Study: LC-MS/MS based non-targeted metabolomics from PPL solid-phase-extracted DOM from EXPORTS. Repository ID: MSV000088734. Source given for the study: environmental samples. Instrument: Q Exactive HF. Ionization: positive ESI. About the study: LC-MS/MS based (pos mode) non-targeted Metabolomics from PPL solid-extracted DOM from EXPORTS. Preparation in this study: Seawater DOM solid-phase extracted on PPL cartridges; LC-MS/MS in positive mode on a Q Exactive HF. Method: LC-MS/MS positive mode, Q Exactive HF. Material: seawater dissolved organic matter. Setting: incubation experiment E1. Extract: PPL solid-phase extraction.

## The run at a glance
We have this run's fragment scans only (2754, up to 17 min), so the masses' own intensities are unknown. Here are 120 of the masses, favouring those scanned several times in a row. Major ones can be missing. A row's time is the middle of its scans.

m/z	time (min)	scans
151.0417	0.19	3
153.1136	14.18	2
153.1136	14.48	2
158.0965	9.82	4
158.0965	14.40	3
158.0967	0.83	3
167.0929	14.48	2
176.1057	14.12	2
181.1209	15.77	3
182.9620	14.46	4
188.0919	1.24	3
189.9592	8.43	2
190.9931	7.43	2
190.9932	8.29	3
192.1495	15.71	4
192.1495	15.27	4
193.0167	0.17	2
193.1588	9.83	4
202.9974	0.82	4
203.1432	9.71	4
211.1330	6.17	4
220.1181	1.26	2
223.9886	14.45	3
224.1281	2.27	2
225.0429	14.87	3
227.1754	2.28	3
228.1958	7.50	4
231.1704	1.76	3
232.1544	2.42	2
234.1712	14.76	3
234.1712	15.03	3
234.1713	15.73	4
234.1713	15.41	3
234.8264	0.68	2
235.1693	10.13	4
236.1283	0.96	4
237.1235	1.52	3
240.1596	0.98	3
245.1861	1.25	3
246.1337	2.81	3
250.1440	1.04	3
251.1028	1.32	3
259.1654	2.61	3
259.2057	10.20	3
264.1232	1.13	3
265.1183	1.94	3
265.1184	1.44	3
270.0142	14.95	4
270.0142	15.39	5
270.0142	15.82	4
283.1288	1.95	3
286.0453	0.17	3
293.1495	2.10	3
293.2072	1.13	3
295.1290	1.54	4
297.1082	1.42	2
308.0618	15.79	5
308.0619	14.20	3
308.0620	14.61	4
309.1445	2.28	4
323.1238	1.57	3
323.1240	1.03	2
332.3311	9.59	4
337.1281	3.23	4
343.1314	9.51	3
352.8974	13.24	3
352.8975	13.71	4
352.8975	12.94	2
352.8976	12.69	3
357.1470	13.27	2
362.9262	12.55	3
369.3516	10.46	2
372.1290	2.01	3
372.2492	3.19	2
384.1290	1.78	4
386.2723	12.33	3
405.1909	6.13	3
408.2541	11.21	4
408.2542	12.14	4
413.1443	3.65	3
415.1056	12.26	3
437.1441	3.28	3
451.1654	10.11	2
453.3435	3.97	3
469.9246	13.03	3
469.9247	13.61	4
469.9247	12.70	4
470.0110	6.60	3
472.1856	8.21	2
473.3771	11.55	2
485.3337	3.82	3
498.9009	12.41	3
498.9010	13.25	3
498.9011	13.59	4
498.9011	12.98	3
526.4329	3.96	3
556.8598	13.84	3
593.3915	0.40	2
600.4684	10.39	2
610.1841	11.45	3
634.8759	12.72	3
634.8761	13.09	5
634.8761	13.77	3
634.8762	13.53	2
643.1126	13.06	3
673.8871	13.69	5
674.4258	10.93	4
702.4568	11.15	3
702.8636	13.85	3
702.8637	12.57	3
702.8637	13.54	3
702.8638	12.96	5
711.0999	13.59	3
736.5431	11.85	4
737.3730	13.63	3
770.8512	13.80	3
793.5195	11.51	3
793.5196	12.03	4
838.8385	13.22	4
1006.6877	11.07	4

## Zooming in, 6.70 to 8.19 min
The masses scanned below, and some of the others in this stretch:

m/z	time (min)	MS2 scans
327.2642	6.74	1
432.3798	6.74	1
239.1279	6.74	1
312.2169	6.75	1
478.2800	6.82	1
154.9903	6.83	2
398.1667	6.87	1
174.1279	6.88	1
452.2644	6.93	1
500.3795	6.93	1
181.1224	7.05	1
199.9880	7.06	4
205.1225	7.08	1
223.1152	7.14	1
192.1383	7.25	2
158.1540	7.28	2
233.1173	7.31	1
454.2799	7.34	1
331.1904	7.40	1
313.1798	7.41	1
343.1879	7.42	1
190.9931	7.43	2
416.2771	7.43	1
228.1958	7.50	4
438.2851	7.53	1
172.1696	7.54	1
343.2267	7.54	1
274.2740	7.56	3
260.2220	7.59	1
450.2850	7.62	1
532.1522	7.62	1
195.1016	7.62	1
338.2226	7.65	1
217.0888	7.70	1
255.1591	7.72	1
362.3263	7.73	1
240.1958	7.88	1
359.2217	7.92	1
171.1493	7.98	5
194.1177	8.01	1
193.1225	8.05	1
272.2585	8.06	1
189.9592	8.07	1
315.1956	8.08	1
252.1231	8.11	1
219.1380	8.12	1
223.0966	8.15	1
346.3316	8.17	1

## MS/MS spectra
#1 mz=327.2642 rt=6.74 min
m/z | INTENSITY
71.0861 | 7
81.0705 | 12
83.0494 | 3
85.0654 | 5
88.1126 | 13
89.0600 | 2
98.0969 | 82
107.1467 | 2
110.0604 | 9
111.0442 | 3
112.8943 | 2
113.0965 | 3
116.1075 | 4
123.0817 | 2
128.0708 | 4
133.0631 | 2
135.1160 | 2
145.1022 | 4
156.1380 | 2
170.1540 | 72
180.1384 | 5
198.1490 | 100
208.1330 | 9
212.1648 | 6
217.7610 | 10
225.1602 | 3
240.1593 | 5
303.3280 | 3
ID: Likely formula C18H34N2O3 ([M+H]+, ion C18H35N2O3+). Confidence 0.88.
Peaks: 240.1593 C13H22NO3+ (C5H13N lost); 212.1648 C12H22NO2+; 198.1490 C11H20NO2+; 180.1384 C11H18NO+; 170.1540 C10H20NO+; 145.1022 C11H13+; 128.0708 C6H10NO2+; 110.0604 C6H8NO+; 98.0969 C6H12N+; 88.1126 C5H14N+; 85.0654 C5H9O+; 81.0705 C6H9+; 71.0861 C5H11+

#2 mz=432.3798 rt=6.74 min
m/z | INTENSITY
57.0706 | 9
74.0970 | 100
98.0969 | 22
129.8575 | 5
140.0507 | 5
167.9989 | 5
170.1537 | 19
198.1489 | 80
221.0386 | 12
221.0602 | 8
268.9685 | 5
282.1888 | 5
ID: Formula candidates: C23H50N3O4+, score 0.73. The first would be C23H49N3O4 as [M+H]+. If C23H50N3O4+: fragment formulas: 198.1489 C11H20NO2+, 170.1537 C10H20NO+, 98.0969 C6H12N+, 74.0970 C4H12N+, 57.0706 C4H9+.

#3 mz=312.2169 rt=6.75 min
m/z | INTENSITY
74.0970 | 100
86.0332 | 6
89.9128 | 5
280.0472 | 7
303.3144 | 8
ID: The ion is C17H30NO4+. Confidence 1.00.
Peaks: 74.0970 C4H12N+

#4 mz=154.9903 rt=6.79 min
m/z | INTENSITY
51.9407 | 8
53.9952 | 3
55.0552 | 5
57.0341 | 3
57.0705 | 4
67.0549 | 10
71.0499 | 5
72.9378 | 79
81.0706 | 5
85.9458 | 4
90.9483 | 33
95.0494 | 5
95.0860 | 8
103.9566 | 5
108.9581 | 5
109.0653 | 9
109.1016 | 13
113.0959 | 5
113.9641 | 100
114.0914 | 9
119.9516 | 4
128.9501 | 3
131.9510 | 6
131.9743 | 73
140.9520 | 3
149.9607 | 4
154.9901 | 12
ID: Reads as inorganic or metal-containing ion. Confidence 0.80.

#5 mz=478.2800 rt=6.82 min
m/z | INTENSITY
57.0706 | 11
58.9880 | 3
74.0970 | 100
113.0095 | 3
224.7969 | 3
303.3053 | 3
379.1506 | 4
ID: Best ion formula, uncertain: C26H40NO7+. A better scan would help confirm this. Confidence 0.82.
Peaks: 74.0970 C4H12N+; 57.0706 C4H9+

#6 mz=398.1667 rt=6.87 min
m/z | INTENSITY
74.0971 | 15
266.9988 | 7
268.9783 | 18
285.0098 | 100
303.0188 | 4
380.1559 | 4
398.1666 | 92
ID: Reads as siloxane background ion. Confidence 0.95.

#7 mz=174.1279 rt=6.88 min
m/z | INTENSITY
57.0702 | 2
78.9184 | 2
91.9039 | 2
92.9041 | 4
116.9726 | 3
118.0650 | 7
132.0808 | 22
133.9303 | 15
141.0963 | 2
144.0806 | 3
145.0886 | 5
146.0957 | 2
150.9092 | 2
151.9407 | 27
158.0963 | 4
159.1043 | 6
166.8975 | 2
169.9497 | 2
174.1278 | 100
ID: The ion is C12H16N+.

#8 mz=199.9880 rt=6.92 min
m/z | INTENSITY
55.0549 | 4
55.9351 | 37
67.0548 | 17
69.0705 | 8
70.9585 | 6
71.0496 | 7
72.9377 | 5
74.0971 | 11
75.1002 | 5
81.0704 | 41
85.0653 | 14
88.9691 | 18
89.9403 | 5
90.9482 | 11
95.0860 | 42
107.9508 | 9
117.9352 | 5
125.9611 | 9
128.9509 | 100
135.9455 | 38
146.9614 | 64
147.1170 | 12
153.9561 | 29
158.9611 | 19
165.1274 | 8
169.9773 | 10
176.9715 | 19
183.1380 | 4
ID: Reads as iron adduct ion (FeC5H8N2O3+). Confidence 0.97.

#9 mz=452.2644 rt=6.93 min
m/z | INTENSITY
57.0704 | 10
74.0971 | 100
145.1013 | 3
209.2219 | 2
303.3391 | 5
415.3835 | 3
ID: Best ion formula, uncertain: C24H38NO7+. A better scan would help confirm this. Confidence 0.72.
Peaks: 74.0971 C4H12N+; 57.0704 C4H9+

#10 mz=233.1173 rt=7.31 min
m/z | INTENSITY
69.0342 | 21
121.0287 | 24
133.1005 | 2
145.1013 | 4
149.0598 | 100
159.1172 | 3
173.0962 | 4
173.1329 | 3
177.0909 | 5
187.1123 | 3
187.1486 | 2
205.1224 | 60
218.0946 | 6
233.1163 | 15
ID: The ion is C14H17O3+. Confidence 1.00. Class: Organooxygen compounds.
Peaks: 233.1163 precursor; 205.1224 C13H17O2+ (CO lost); 177.0909 C11H13O2+ (C3H4O lost); 149.0598 C9H9O2+ (C5H8O lost); 121.0287 C7H5O2+; 69.0342 C4H5O+

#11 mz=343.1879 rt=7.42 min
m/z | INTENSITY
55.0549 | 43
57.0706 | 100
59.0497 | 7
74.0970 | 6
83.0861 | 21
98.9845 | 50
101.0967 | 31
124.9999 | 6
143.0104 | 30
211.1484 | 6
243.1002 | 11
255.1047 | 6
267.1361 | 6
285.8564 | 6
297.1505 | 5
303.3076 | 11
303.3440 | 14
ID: Likely formula C14H31O7P ([M+H]+, ion C14H32O7P+). Confidence 0.93. Class: Organic phosphoric acids and derivatives.
Peaks: 267.1361 C11H24O5P+ (C3H8O2 lost); 243.1002 C8H20O6P+; 143.0104 C2H8O5P+; 124.9999 C2H6O4P+; 101.0967 C6H13O+; 98.9845 H4O4P+; 83.0861 C6H11+; 59.0497 C3H7O+; 57.0706 C4H9+; 55.0549 C4H7+

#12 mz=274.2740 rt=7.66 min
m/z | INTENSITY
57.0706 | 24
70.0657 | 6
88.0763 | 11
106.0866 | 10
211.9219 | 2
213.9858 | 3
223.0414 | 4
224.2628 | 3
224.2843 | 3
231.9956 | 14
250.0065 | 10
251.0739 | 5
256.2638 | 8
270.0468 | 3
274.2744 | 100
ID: Likely formula C16H35NO2 ([M+H]+, ion C16H36NO2+). Confidence 0.97.
Peaks: 274.2744 precursor; 256.2638 C16H34NO+ (H2O lost); 106.0866 C4H12NO2+; 88.0763 C4H10NO+; 70.0657 C4H8N+; 57.0706 C4H9+
Structure candidates, most likely first: 43% Lauryldiethanolamine, CCCCCCCCCCCCN(CCO)CCO as [M+H]+; 6% Palmitic acid, CCCCCCCCCCCCCCCC(=O)O as [M+NH4]+; 3% Methyl pentadecanoate, CCCCCCCCCCCCCCC(=O)OC as [M+NH4]+; 48% none of these

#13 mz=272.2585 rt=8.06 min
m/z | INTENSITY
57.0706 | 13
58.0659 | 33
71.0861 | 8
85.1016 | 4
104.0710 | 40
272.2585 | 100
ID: Likely 2-(Dodecyldimethylammonio)acetate, CCCCCCCCCCCC[N+](C)(C)CC(=O)[O-] or a close isomer (C16H33NO2, [M+H]+). Confidence 0.82. Class: Carboxylic acids and derivatives.
Peaks: 272.2585 precursor; 104.0710 C4H10NO2+; 85.1016 C6H13+; 71.0861 C5H11+; 58.0659 C3H8N+; 57.0706 C4H9+

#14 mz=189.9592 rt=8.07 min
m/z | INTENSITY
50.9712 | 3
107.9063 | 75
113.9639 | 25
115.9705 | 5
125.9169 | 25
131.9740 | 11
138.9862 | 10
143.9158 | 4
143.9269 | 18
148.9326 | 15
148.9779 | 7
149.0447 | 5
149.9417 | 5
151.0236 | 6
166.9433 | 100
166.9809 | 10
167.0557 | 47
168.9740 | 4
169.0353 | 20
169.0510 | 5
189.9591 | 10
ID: Reads as inorganic or metal-containing ion. Confidence 0.80.

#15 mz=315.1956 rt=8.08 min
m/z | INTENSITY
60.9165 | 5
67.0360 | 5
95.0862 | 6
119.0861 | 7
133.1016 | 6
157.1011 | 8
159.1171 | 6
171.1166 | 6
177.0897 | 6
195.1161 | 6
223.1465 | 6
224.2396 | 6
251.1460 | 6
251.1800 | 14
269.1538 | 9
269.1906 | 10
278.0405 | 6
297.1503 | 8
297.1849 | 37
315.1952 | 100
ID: The ion is C20H27O3+. Confidence 1.00.
Peaks: 315.1952 precursor; 297.1849 C20H25O2+ (H2O lost); 269.1906 C19H25O+ (CH2O2 lost); 269.1538 C18H21O2+ (C2H6O lost); 251.1800 C19H23+ (CH2O2 + H2O lost); 171.1166 C13H15+; 159.1171 C12H15+; 157.1011 C12H13+; 133.1016 C10H13+; 119.0861 C9H11+; 95.0862 C7H11+

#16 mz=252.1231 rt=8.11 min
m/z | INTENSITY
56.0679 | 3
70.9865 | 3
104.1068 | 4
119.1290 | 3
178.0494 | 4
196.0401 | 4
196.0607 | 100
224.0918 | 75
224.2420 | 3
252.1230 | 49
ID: [M+H]+ of C13H17NO4, probably CCOC(=O)c1cc(C(=O)OCC)c(C)nc1C. Confidence 0.73. Class: Pyridines and derivatives.
Peaks: 252.1230 precursor; 224.0918 C11H14NO4+ (C2H4 lost); 196.0607 C9H10NO4+ (C4H8 lost); 104.1068 C5H14NO+
Structure candidates for C13H17NO4 [M+H]+, most likely first: 73% CCOC(=O)c1cc(C(=O)OCC)c(C)nc1C; 8% diethyl 2-ethylpyridine-3,5-dicarboxylate, CCOC(=O)c1cnc(CC)c(C(=O)OCC)c1; 19% none of these

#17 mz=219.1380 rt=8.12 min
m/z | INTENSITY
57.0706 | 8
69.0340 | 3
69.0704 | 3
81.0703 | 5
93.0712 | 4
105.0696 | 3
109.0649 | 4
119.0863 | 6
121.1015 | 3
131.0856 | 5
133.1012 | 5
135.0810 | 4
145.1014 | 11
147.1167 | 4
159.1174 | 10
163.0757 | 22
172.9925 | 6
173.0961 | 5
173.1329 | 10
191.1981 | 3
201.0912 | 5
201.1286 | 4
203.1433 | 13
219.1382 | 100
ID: The ion is C14H19O2+. Confidence 1.00.
Peaks: 219.1382 precursor; 201.1286 C14H17O+ (H2O lost); 173.1329 C13H17+ (CH2O2 lost); 173.0961 C12H13O+ (C2H6O lost); 163.0757 C10H11O2+ (C4H8 lost); 159.1174 C12H15+ (C2H4O2 lost); 147.1167 C11H15+ (C3H4O2 lost); 145.1014 C11H13+ (C3H6O2 lost); 135.0810 C9H11O+ (C5H8O lost); 133.1012 C10H13+ (C4H6O2 lost); 131.0856 C10H11+ (C4H8O2 lost); 121.1015 C9H13+ (C5H6O2 lost); 119.0863 C9H11+; 109.0649 C7H9O+; 105.0696 C8H9+; 81.0703 C6H9+; 69.0704 C5H9+; 69.0340 C4H5O+; 57.0706 C4H9+

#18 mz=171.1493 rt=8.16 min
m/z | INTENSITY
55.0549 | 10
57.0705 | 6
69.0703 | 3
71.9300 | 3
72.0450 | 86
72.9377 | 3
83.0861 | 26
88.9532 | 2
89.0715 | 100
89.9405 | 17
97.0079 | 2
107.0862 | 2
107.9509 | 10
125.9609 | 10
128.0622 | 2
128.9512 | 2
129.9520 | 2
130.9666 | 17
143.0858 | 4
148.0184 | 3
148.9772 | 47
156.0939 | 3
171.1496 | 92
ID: Likely formula C9H18N2O ([M+H]+, ion C9H19N2O+). Confidence 0.88.
Peaks: 171.1496 precursor; 89.0715 C3H9N2O+ (C6H10 lost); 83.0861 C6H11+ (C3H8N2O lost); 72.0450 C3H6NO+ (C6H13N lost); 57.0705 C4H9+; 55.0549 C4H7+
Structure candidates for C9H18N2O [M+H]+, most likely first: 49% 3-Cyclohexyl-1,1-dimethylurea, CN(C)C(=O)NC1CCCCC1; 51% none of these

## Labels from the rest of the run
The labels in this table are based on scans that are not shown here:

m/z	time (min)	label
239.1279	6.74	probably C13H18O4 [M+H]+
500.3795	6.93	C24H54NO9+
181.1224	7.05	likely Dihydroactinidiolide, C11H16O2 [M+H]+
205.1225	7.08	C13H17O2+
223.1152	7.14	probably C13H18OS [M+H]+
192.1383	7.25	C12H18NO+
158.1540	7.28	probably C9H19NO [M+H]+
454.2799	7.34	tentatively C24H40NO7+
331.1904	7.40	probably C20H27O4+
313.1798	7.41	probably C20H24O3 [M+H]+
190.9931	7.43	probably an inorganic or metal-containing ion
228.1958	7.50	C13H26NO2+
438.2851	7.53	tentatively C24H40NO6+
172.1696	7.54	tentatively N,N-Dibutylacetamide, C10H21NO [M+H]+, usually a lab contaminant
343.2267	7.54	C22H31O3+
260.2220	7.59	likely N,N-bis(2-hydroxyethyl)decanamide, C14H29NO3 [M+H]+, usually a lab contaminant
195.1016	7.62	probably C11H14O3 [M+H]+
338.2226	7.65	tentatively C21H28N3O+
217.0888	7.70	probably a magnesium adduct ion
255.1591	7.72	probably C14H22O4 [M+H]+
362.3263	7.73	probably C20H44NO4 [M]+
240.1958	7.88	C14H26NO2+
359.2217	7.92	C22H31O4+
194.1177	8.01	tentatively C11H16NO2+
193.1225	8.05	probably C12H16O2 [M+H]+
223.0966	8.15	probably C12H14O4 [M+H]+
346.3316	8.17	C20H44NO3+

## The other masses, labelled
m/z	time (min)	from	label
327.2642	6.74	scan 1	probably C18H34N2O3 [M+H]+
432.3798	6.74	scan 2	not assigned
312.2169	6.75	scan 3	C17H30NO4+
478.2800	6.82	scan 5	tentatively C26H40NO7+
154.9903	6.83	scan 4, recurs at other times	probably an inorganic or metal-containing ion (perhaps background, or a peak's tail)
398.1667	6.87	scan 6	probably a siloxane background ion
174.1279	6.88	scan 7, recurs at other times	probably C12H16N+ (perhaps background, or a peak's tail)
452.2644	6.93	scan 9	tentatively C24H38NO7+
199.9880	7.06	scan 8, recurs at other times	probably an iron adduct ion (perhaps background, or a peak's tail)
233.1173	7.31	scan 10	C14H17O3+
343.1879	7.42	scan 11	probably C14H31O7P [M+H]+
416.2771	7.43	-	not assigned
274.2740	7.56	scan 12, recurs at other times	probably C16H35NO2 [M+H]+ (perhaps background, or a peak's tail)
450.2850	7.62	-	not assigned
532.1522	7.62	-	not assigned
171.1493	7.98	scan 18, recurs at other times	probably C9H18N2O [M+H]+ (perhaps background, or a peak's tail)
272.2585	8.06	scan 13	likely 2-(Dodecyldimethylammonio)acetate or an isomer, C16H33NO2 [M+H]+, usually a lab contaminant
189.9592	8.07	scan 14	probably an inorganic or metal-containing ion
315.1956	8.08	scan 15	C20H27O3+
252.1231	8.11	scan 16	likely CCOC(=O)c1cc(C(=O)OCC)c(C)nc1C, C13H17NO4 [M+H]+
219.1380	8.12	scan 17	C14H19O2+